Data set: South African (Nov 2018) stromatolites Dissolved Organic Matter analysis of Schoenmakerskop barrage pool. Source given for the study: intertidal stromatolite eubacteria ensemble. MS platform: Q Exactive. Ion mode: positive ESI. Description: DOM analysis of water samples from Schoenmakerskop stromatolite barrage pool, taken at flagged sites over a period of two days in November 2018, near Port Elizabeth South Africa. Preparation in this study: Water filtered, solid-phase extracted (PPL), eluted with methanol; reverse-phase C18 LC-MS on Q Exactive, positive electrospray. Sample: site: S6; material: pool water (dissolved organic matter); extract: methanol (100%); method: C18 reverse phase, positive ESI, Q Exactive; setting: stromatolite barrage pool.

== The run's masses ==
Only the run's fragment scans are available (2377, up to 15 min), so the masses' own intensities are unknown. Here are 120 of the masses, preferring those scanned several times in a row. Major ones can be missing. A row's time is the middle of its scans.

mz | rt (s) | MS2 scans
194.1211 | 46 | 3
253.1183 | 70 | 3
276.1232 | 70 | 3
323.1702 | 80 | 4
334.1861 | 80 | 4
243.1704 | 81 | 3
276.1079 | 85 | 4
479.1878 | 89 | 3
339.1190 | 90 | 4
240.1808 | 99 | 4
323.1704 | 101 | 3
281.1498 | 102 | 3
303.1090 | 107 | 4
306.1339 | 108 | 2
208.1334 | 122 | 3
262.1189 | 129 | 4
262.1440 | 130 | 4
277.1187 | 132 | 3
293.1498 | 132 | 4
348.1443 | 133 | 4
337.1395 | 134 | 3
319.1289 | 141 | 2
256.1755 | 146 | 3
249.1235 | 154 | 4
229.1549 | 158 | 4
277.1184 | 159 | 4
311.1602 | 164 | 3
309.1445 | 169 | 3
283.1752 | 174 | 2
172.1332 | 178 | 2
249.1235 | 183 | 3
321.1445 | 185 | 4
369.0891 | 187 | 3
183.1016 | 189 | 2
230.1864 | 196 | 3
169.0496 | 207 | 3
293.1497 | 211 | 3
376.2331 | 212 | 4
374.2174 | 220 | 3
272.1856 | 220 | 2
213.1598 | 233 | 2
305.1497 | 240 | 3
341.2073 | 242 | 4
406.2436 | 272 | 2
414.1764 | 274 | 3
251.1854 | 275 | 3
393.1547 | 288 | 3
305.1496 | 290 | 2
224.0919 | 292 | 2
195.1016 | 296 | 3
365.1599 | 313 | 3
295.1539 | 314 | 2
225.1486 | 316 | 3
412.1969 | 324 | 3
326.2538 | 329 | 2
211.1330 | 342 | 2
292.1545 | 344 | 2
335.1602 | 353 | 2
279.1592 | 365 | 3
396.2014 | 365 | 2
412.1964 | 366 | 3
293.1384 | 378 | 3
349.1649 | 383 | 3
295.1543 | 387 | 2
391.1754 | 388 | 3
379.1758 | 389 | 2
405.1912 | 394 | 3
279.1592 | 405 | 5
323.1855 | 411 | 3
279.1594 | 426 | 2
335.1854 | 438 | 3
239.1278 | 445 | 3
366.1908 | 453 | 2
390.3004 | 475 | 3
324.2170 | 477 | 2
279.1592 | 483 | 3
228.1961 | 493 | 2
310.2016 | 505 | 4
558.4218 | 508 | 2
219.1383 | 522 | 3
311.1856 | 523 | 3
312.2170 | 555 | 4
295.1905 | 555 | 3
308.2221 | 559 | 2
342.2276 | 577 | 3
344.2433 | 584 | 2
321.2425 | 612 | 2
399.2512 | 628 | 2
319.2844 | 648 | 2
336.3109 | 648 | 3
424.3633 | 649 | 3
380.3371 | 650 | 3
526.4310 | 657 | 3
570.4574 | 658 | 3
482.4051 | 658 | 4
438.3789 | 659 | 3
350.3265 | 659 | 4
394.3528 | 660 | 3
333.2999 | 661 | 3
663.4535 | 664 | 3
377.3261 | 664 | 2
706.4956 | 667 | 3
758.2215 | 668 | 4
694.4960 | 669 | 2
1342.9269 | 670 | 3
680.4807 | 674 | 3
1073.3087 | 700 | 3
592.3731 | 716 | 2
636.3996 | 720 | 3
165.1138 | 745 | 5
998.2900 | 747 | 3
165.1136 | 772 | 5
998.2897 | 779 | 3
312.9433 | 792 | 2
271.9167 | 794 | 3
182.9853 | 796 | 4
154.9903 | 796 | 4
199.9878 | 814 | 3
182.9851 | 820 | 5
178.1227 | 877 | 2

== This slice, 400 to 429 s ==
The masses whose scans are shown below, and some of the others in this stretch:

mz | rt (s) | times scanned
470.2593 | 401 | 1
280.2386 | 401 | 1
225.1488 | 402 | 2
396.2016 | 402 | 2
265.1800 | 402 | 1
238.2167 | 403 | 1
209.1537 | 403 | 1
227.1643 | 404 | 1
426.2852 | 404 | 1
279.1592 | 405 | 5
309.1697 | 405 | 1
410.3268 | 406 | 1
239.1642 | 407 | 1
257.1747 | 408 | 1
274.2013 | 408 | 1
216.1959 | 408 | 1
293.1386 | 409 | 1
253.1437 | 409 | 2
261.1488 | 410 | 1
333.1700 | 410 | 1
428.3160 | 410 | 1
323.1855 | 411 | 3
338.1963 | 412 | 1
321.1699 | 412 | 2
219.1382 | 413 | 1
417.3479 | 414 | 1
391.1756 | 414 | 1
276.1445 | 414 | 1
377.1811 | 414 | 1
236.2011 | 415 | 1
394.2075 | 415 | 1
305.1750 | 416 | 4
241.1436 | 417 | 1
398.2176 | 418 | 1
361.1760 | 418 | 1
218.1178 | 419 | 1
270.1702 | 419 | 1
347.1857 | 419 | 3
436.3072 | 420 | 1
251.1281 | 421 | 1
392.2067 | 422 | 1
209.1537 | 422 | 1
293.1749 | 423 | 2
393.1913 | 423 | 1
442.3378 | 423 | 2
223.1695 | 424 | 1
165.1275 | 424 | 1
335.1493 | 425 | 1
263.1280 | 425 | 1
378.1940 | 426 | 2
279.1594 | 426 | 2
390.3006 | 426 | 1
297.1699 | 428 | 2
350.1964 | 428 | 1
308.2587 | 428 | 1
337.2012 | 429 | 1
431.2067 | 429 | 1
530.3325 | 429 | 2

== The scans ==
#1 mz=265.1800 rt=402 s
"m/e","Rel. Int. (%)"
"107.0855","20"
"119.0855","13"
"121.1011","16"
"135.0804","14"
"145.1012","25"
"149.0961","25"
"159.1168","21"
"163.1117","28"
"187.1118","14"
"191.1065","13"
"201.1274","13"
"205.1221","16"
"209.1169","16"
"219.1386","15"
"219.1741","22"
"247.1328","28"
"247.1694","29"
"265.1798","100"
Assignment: Composition C16H25O3+; not identified further. Confidence 1.00.
Peak formulas, by exact mass:
  107.0855 C8H11+
  119.0855 C9H11+
  145.1012 C11H13+
  149.0961 C10H13O+
  159.1168 C12H15+
  163.1117 C11H15O+
  187.1118 C13H15O+
  191.1065 C12H15O2+
  201.1274 C14H17O+
  205.1221 C13H17O2+
  209.1169 C12H17O3+
  219.1386 C14H19O2+
  219.1741 C15H23O+
  247.1694 C16H23O2+
  265.1798 precursor

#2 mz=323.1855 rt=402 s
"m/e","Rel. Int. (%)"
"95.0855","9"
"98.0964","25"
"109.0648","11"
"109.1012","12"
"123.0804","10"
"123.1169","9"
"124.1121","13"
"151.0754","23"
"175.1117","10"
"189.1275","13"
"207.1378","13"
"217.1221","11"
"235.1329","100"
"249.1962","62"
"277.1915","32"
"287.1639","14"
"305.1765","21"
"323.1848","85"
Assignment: Composition C18H27O5+; not identified further. Confidence 0.97.
Peak formulas, by exact mass:
  95.0855 C7H11+
  109.0648 C7H9O+
  109.1012 C8H13+
  123.1169 C9H15+
  151.0754 C9H11O2+
  175.1117 C12H15O+
  189.1275 C13H17O+
  207.1378 C13H19O2+
  217.1221 C14H17O2+
  235.1329 C14H19O3+
  287.1639 C18H23O3+
  323.1848 precursor

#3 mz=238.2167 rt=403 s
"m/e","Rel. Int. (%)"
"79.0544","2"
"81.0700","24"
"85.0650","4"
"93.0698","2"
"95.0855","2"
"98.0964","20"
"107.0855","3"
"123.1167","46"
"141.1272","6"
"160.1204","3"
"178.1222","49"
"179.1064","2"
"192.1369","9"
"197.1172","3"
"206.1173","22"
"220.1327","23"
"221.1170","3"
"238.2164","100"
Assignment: Composition C15H28NO+; not identified further.

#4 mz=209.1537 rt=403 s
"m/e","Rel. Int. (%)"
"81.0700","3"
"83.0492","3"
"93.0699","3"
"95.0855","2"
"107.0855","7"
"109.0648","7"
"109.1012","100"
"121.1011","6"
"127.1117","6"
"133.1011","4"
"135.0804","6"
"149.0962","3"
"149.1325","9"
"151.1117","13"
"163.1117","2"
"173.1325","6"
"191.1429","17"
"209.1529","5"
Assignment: Composition C13H21O2+; not identified further. Confidence 1.00.
Peak formulas, by exact mass:
  107.0855 C8H11+
  109.0648 C7H9O+
  109.1012 C8H13+
  127.1117 C8H15O+
  149.1325 C11H17+
  151.1117 C10H15O+
  173.1325 C13H17+
  191.1429 C13H19O+
  209.1529 precursor

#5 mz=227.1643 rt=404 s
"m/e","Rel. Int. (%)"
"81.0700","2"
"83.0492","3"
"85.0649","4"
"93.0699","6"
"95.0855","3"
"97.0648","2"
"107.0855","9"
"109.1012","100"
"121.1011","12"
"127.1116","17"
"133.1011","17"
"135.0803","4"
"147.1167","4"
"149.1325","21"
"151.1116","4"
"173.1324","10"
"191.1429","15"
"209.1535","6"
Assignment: Ion C13H23O3+, likely [M+H]+ of C13H22O3; structure open. Confidence 0.92.
Peak formulas, by exact mass:
  93.0699 C7H9+
  107.0855 C8H11+
  109.1012 C8H13+
  127.1116 C8H15O+
  149.1325 C11H17+
  151.1116 C10H15O+
  173.1324 C13H17+
  191.1429 C13H19O+
  209.1535 C13H21O2+

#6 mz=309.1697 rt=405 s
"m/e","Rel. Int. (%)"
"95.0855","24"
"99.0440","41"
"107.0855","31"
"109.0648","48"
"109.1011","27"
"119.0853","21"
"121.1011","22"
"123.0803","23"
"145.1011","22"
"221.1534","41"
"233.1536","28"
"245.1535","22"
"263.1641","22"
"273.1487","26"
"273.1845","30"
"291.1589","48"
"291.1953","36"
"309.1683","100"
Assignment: Composition C17H25O5+; not identified further. Confidence 1.00.
Peak formulas, by exact mass:
  95.0855 C7H11+
  99.0440 C5H7O2+
  107.0855 C8H11+
  109.0648 C7H9O+
  109.1011 C8H13+
  119.0853 C9H11+
  145.1011 C11H13+
  221.1534 C14H21O2+
  233.1536 C15H21O2+
  245.1535 C16H21O2+
  263.1641 C16H23O3+
  273.1487 C17H21O3+
  291.1589 C17H23O4+
  309.1683 precursor

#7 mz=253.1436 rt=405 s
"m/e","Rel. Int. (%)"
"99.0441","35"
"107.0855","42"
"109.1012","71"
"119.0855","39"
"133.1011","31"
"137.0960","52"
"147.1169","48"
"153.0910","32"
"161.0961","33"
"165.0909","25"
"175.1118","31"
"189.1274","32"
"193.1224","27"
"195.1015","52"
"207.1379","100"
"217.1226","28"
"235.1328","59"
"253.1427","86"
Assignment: Composition C14H21O4+; not identified further. Confidence 1.00.
Peak formulas, by exact mass:
  99.0441 C5H7O2+
  107.0855 C8H11+
  109.1012 C8H13+
  119.0855 C9H11+
  137.0960 C9H13O+
  147.1169 C11H15+
  153.0910 C9H13O2+
  161.0961 C11H13O+
  165.0909 C10H13O2+
  175.1118 C12H15O+
  189.1274 C13H17O+
  193.1224 C12H17O2+
  195.1015 C11H15O3+
  207.1379 C13H19O2+
  217.1226 C14H17O2+
  235.1328 C14H19O3+
  253.1427 precursor

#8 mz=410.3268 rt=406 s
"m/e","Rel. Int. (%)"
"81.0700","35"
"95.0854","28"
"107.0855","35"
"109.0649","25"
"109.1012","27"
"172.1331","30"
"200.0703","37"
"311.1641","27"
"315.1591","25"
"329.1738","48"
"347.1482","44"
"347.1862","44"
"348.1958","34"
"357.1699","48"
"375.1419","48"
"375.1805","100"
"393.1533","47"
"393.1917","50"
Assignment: Low-mass fragments fit 172.1331 C9H18NO2+, 109.1012 C8H13+, 109.0649 C7H9O+, 107.0855 C8H11+, 95.0854 C7H11+, 81.0700 C6H9+.

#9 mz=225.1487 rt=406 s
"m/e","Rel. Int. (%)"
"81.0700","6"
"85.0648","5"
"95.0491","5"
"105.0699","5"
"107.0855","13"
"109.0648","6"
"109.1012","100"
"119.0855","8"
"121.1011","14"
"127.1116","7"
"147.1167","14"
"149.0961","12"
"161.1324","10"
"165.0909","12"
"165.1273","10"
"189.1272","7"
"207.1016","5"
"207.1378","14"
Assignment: Composition C13H21O3+; not identified further. Confidence 1.00.
Peak formulas, by exact mass:
  81.0700 C6H9+
  85.0648 C5H9O+
  95.0491 C6H7O+
  105.0699 C8H9+
  107.0855 C8H11+
  109.0648 C7H9O+
  109.1012 C8H13+
  119.0855 C9H11+
  127.1116 C8H15O+
  147.1167 C11H15+
  149.0961 C10H13O+
  161.1324 C12H17+
  165.0909 C10H13O2+
  165.1273 C11H17O+
  189.1272 C13H17O+
  207.1378 C13H19O2+

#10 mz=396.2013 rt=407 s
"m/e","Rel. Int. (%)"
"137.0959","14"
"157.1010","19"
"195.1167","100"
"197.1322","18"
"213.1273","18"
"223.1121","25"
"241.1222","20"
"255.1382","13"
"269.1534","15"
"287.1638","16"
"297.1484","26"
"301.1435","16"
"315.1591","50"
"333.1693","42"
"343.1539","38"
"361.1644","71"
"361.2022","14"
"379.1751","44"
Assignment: Ion C20H30NO7+, likely [M+NH4]+ of C20H26O7; structure open. Confidence 0.98.
Peak formulas, by exact mass:
  137.0959 C9H13O+
  157.1010 C12H13+
  195.1167 C15H15+
  197.1322 C15H17+
  213.1273 C15H17O+
  255.1382 C17H19O2+
  269.1534 C18H21O2+
  287.1638 C18H23O3+
  297.1484 C19H21O3+
  301.1435 C18H21O4+
  315.1591 C19H23O4+
  333.1693 C19H25O5+
  343.1539 C20H23O5+
  361.1644 C20H25O6+
  379.1751 C20H27O7+

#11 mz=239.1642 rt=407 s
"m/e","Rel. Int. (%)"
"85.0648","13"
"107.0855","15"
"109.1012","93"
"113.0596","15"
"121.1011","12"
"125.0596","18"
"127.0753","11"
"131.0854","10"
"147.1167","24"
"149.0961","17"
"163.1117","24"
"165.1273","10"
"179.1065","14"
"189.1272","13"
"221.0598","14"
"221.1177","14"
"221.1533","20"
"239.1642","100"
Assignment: Composition C14H23O3+; not identified further. Confidence 1.00.
Peak formulas, by exact mass:
  85.0648 C5H9O+
  107.0855 C8H11+
  109.1012 C8H13+
  113.0596 C6H9O2+
  125.0596 C7H9O2+
  127.0753 C7H11O2+
  131.0854 C10H11+
  147.1167 C11H15+
  149.0961 C10H13O+
  163.1117 C11H15O+
  165.1273 C11H17O+
  179.1065 C11H15O2+
  189.1272 C13H17O+
  221.1533 C14H21O2+
  239.1642 precursor

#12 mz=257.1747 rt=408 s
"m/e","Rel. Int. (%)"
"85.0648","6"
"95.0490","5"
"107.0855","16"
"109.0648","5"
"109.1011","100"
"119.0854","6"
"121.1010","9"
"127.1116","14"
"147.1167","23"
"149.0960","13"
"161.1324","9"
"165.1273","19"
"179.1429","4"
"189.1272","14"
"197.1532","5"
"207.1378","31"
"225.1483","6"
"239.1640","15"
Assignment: Ion C14H25O4+, likely [M+H]+ of C14H24O4; structure open. Confidence 0.92.
Peak formulas, by exact mass:
  85.0648 C5H9O+
  95.0490 C6H7O+
  107.0855 C8H11+
  109.0648 C7H9O+
  109.1011 C8H13+
  119.0854 C9H11+
  127.1116 C8H15O+
  147.1167 C11H15+
  161.1324 C12H17+
  165.1273 C11H17O+
  179.1429 C12H19O+
  189.1272 C13H17O+
  197.1532 C12H21O2+
  207.1378 C13H19O2+
  225.1483 C13H21O3+
  239.1640 C14H23O3+

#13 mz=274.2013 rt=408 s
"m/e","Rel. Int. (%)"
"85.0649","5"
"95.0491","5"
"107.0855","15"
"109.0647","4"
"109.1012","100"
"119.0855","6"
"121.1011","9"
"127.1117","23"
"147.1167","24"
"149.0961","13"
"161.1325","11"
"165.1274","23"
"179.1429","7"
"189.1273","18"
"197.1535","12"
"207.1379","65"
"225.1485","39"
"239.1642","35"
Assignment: Appears at about the same time as scan 12, and together they fit one molecule, C14H24O4, as [M+H]+ there and [M+NH4]+ here. So this ion is probably C14H28NO4+.
Peak formulas, by exact mass:
  85.0649 C5H9O+
  95.0491 C6H7O+
  107.0855 C8H11+
  109.0647 C7H9O+
  109.1012 C8H13+
  119.0855 C9H11+
  127.1117 C8H15O+
  147.1167 C11H15+
  149.0961 C10H13O+
  161.1325 C12H17+
  165.1274 C11H17O+
  179.1429 C12H19O+
  189.1273 C13H17O+
  197.1535 C12H21O2+
  207.1379 C13H19O2+
  225.1485 C13H21O3+
  239.1642 C14H23O3+

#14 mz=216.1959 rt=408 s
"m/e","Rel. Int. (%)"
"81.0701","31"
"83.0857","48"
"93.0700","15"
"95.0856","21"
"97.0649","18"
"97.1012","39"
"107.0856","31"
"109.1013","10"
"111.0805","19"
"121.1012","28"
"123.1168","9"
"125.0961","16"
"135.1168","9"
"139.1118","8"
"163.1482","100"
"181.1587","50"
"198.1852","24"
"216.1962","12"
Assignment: Composition C12H26NO2+; not identified further. Confidence 1.00.
Peak formulas, by exact mass:
  81.0701 C6H9+
  83.0857 C6H11+
  93.0700 C7H9+
  95.0856 C7H11+
  97.0649 C6H9O+
  97.1012 C7H13+
  107.0856 C8H11+
  109.1013 C8H13+
  111.0805 C7H11O+
  123.1168 C9H15+
  135.1168 C10H15+
  139.1118 C9H15O+
  163.1482 C12H19+
  181.1587 C12H21O+
  198.1852 C12H24NO+
  216.1962 precursor

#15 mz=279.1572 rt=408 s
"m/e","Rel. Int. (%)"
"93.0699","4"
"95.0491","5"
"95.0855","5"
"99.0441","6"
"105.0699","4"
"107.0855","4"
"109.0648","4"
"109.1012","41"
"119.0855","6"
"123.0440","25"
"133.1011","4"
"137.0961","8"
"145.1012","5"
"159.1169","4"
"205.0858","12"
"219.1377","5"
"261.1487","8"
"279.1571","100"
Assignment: Composition C14H24NaO4+; not identified further. This ion alone may not settle the call. Confidence 0.95.
Peak formulas, by exact mass:
  93.0699 C7H9+
  95.0491 C6H7O+
  95.0855 C7H11+
  99.0441 C5H7O2+
  105.0699 C8H9+
  107.0855 C8H11+
  109.0648 C7H9O+
  109.1012 C8H13+
  119.0855 C9H11+
  123.0440 C7H7O2+
  137.0961 C9H13O+
  145.1012 C11H13+
  159.1169 C12H15+
  219.1377 C14H19O2+
  279.1571 precursor

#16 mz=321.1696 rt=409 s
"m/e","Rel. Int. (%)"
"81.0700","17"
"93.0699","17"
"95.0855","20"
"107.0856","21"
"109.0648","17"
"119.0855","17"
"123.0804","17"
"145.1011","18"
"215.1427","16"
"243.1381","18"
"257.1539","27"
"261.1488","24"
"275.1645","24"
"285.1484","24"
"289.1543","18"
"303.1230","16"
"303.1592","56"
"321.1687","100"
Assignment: Composition C18H25O5+; not identified further. Confidence 1.00.
Peak formulas, by exact mass:
  81.0700 C6H9+
  93.0699 C7H9+
  95.0855 C7H11+
  107.0856 C8H11+
  109.0648 C7H9O+
  119.0855 C9H11+
  145.1011 C11H13+
  215.1427 C15H19O+
  243.1381 C16H19O2+
  257.1539 C17H21O2+
  261.1488 C16H21O3+
  275.1645 C17H23O3+
  285.1484 C18H21O3+
  303.1592 C18H23O4+
  321.1687 precursor

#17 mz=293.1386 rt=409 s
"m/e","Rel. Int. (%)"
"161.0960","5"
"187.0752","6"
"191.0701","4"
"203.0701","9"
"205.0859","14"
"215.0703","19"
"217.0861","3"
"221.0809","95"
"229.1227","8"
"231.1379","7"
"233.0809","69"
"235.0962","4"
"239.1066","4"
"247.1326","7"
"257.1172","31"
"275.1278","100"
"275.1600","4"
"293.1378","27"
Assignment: Ion C16H21O5+, likely [M+H]+ of C16H20O5; structure open. Confidence 0.80.
Peak formulas, by exact mass:
  161.0960 C11H13O+
  187.0752 C12H11O2+
  191.0701 C11H11O3+
  203.0701 C12H11O3+
  205.0859 C12H13O3+
  215.0703 C13H11O3+
  221.0809 C12H13O4+
  229.1227 C15H17O2+
  231.1379 C15H19O2+
  233.0809 C13H13O4+
  247.1326 C15H19O3+
  257.1172 C16H17O3+
  275.1278 C16H19O4+
  293.1378 precursor

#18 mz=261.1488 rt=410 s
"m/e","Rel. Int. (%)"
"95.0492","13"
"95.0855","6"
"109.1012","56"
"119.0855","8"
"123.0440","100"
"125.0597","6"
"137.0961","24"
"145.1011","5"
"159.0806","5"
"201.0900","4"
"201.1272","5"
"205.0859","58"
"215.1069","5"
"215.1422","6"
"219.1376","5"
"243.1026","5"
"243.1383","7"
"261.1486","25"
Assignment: Composition C16H21O3+; not identified further. Confidence 0.99.
Peak formulas, by exact mass:
  95.0492 C6H7O+
  95.0855 C7H11+
  109.1012 C8H13+
  119.0855 C9H11+
  123.0440 C7H7O2+
  125.0597 C7H9O2+
  137.0961 C9H13O+
  145.1011 C11H13+
  159.0806 C11H11O+
  201.0900 C13H13O2+
  201.1272 C14H17O+
  205.0859 C12H13O3+
  215.1069 C14H15O2+
  215.1422 C15H19O+
  219.1376 C14H19O2+
  243.1383 C16H19O2+
  261.1486 precursor

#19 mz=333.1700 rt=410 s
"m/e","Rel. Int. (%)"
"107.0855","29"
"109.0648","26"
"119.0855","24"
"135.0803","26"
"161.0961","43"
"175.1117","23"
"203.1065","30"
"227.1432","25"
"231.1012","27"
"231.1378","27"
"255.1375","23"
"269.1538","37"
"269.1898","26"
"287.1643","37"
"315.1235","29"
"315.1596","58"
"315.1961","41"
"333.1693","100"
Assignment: Composition C19H25O5+; not identified further. Confidence 1.00.
Peak formulas, by exact mass:
  107.0855 C8H11+
  109.0648 C7H9O+
  119.0855 C9H11+
  161.0961 C11H13O+
  175.1117 C12H15O+
  203.1065 C13H15O2+
  227.1432 C16H19O+
  231.1012 C14H15O3+
  231.1378 C15H19O2+
  255.1375 C17H19O2+
  269.1538 C18H21O2+
  287.1643 C18H23O3+
  315.1596 C19H23O4+
  333.1693 precursor

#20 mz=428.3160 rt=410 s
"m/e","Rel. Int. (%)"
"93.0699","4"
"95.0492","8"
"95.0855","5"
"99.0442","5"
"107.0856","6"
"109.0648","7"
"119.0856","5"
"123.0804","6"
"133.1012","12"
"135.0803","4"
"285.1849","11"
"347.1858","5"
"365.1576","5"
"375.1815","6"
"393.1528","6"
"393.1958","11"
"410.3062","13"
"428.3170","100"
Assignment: Ion C27H42NO3+, likely [M+H]+ of C27H41NO3; structure open. Confidence 0.93. Likely class: Steroids and steroid derivatives.
Peak formulas, by exact mass:
  93.0699 C7H9+
  95.0492 C6H7O+
  95.0855 C7H11+
  99.0442 C5H7O2+
  107.0856 C8H11+
  109.0648 C7H9O+
  119.0856 C9H11+
  285.1849 C19H25O2+
  410.3062 C27H40NO2+
  428.3170 precursor
Chance of each structure for C27H41NO3 [M+H]+:
  CC1CCC2(NC1)OC1CC3C4C(=O)C=C5CC(O)CCC5(C)C4CCC3(C)C1C2C 0.16
  other 0.84

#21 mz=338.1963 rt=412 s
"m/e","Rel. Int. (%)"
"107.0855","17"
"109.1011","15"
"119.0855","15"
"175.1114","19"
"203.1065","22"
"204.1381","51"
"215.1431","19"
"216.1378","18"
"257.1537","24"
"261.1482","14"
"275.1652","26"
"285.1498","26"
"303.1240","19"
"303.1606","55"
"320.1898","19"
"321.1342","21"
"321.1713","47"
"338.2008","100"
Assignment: Low-mass fragments fit 119.0855 C9H11+, 109.1011 C8H13+, 107.0855 C8H11+.

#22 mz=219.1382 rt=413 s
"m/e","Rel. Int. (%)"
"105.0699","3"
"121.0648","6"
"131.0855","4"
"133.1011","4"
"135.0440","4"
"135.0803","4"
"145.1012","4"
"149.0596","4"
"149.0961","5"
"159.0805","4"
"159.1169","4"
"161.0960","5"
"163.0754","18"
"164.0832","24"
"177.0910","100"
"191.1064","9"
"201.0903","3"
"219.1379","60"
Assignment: Composition C14H19O2+; not identified further. Confidence 0.99.
Peak formulas, by exact mass:
  121.0648 C8H9O+
  131.0855 C10H11+
  135.0440 C8H7O2+
  149.0596 C9H9O2+
  149.0961 C10H13O+
  159.0805 C11H11O+
  161.0960 C11H13O+
  163.0754 C10H11O2+
  164.0832 C10H12O2+•
  177.0910 C11H13O2+
  191.1064 C12H15O2+
  219.1379 precursor

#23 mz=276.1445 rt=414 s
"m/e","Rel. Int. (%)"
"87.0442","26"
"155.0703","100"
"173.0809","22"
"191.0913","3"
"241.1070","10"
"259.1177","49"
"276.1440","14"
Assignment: Composition C12H22NO6+; not identified further. Confidence 1.00.
Peak formulas, by exact mass:
  87.0442 C4H7O2+
  155.0703 C8H11O3+
  173.0809 C8H13O4+
  241.1070 C12H17O5+
  259.1177 C12H19O6+
  276.1440 precursor

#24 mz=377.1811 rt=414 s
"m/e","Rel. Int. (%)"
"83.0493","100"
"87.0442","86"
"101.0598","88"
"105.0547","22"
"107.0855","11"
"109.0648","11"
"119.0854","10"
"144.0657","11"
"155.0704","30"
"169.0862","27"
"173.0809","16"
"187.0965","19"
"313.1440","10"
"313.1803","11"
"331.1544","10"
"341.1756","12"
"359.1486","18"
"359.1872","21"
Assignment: Ion C17H29O9+, likely [M+H]+ of C17H28O9; structure open. Confidence 0.95.
Peak formulas, by exact mass:
  83.0493 C5H7O+
  87.0442 C4H7O2+
  101.0598 C5H9O2+
  105.0547 C4H9O3+
  107.0855 C8H11+
  109.0648 C7H9O+
  119.0854 C9H11+
  155.0704 C8H11O3+
  169.0862 C9H13O3+
  173.0809 C8H13O4+
  187.0965 C9H15O4+

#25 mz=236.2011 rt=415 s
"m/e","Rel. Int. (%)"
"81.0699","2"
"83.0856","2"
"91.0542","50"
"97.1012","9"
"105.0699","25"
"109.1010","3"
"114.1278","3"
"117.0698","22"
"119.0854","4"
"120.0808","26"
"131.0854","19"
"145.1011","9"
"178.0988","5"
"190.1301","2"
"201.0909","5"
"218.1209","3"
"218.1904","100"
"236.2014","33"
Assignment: Ion C15H26NO+, likely [M+H]+ of C15H25NO; structure open. Confidence 0.99. Likely class: Benzene and substituted derivatives.
Peak formulas, by exact mass:
  91.0542 C7H7+
  97.1012 C7H13+
  105.0699 C8H9+
  117.0698 C9H9+
  119.0854 C9H11+
  120.0808 C8H10N+
  218.1904 C15H24N+
  236.2014 precursor
Chance of each structure for C15H25NO [M+H]+:
  2-amino-1-phenylnonan-3-ol, CCCCCCC(O)C(N)Cc1ccccc1 0.23
  2-amino-7-methyl-1-phenyloctan-3-ol, CC(C)CCCC(O)C(N)Cc1ccccc1 0.04
  other 0.73

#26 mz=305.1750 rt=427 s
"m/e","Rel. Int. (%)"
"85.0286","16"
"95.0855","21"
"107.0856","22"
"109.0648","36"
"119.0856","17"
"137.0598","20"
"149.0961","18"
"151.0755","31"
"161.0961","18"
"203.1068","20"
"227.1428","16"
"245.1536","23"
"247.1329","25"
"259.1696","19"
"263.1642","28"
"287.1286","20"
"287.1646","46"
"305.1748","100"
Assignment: Composition C18H25O4+; not identified further. Confidence 1.00.
Peak formulas, by exact mass:
  85.0286 C4H5O2+
  95.0855 C7H11+
  107.0856 C8H11+
  109.0648 C7H9O+
  119.0856 C9H11+
  137.0598 C8H9O2+
  149.0961 C10H13O+
  151.0755 C9H11O2+
  161.0961 C11H13O+
  203.1068 C13H15O2+
  227.1428 C16H19O+
  245.1536 C16H21O2+
  247.1329 C15H19O3+
  259.1696 C17H23O2+
  263.1642 C16H23O3+
  287.1646 C18H23O3+
  305.1748 precursor

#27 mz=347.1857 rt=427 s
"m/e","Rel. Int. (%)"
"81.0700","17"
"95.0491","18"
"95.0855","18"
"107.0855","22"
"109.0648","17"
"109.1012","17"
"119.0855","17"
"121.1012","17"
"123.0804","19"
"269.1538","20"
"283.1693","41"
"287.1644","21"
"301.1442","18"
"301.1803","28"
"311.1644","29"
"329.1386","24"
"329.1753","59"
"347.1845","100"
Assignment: Composition C20H27O5+; not identified further. Confidence 1.00.
Peak formulas, by exact mass:
  81.0700 C6H9+
  95.0491 C6H7O+
  95.0855 C7H11+
  107.0855 C8H11+
  109.0648 C7H9O+
  109.1012 C8H13+
  119.0855 C9H11+
  269.1538 C18H21O2+
  283.1693 C19H23O2+
  287.1644 C18H23O3+
  301.1442 C18H21O4+
  301.1803 C19H25O3+
  311.1644 C20H23O3+
  329.1753 C20H25O4+
  347.1845 precursor

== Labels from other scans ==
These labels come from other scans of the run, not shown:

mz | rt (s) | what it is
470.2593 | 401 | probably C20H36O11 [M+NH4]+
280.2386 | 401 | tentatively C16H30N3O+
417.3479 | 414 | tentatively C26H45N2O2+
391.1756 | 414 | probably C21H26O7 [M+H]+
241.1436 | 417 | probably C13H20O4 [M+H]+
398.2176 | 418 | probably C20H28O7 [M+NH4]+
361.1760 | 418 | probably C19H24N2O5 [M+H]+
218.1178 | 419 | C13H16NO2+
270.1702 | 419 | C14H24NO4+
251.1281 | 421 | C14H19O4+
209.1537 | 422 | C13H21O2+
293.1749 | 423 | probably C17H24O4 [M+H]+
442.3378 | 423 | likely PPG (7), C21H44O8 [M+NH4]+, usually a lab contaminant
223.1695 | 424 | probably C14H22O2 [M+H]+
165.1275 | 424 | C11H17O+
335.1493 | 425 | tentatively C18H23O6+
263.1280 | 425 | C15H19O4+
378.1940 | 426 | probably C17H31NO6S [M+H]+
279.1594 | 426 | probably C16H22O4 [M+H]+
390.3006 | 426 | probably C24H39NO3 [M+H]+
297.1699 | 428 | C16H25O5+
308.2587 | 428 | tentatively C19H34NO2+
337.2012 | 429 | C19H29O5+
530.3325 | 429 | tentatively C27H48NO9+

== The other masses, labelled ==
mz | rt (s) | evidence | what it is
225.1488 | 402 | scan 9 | C13H21O3+
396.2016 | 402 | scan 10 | probably C20H26O7 [M+NH4]+
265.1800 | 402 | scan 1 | C16H25O3+
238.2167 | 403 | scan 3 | probably C15H28NO+
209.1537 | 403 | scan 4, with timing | probably [M+H-H2O]+ of the molecule that gives 227.1643 (C13H22O3)
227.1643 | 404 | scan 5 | probably C13H22O3 [M+H]+
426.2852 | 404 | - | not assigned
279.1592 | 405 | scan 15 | probably C14H24NaO4+
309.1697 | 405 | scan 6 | C17H25O5+
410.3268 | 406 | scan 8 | not assigned
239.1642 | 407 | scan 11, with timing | probably [M+H-H2O]+ of the molecule that gives 257.1747 (C14H24O4)
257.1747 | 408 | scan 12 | probably C14H24O4 [M+H]+
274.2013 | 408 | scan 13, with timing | probably [M+NH4]+ of the molecule that gives 257.1747 (C14H24O4)
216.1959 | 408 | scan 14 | C12H26NO2+
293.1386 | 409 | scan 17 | probably C16H20O5 [M+H]+
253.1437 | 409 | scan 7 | C14H21O4+
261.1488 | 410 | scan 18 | C16H21O3+
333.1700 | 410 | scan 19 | C19H25O5+
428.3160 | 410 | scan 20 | probably C27H41NO3 [M+H]+
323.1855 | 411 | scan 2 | C18H27O5+
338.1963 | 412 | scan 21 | not assigned
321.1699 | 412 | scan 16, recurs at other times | C18H25O5+ (perhaps background, or a peak's tail)
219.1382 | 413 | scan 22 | C14H19O2+
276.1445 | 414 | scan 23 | C12H22NO6+
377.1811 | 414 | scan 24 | probably C17H28O9 [M+H]+
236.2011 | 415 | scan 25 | probably C15H25NO [M+H]+
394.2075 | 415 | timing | probably [M+NH4]+ of the molecule that gives 377.1811 (C17H28O9)
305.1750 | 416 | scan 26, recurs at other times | C18H25O4+ (perhaps background, or a peak's tail)
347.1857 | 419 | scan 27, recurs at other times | C20H27O5+ (perhaps background, or a peak's tail)
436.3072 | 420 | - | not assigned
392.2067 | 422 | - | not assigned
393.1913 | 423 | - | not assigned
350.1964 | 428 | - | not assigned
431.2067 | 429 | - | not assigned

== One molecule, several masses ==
- At 404 s, 2 masses probably come from one molecule, C13H22O3: 227.1643 [M+H]+ and 209.1537 [M+H-H2O]+.
- At 408 s, 3 masses probably come from one molecule, C14H24O4: 257.1747 [M+H]+, 274.2013 [M+NH4]+ and 239.1642 [M+H-H2O]+.
- At 414 s, 2 masses probably come from one molecule, C17H28O9: 377.1811 [M+H]+ and 394.2075 [M+NH4]+.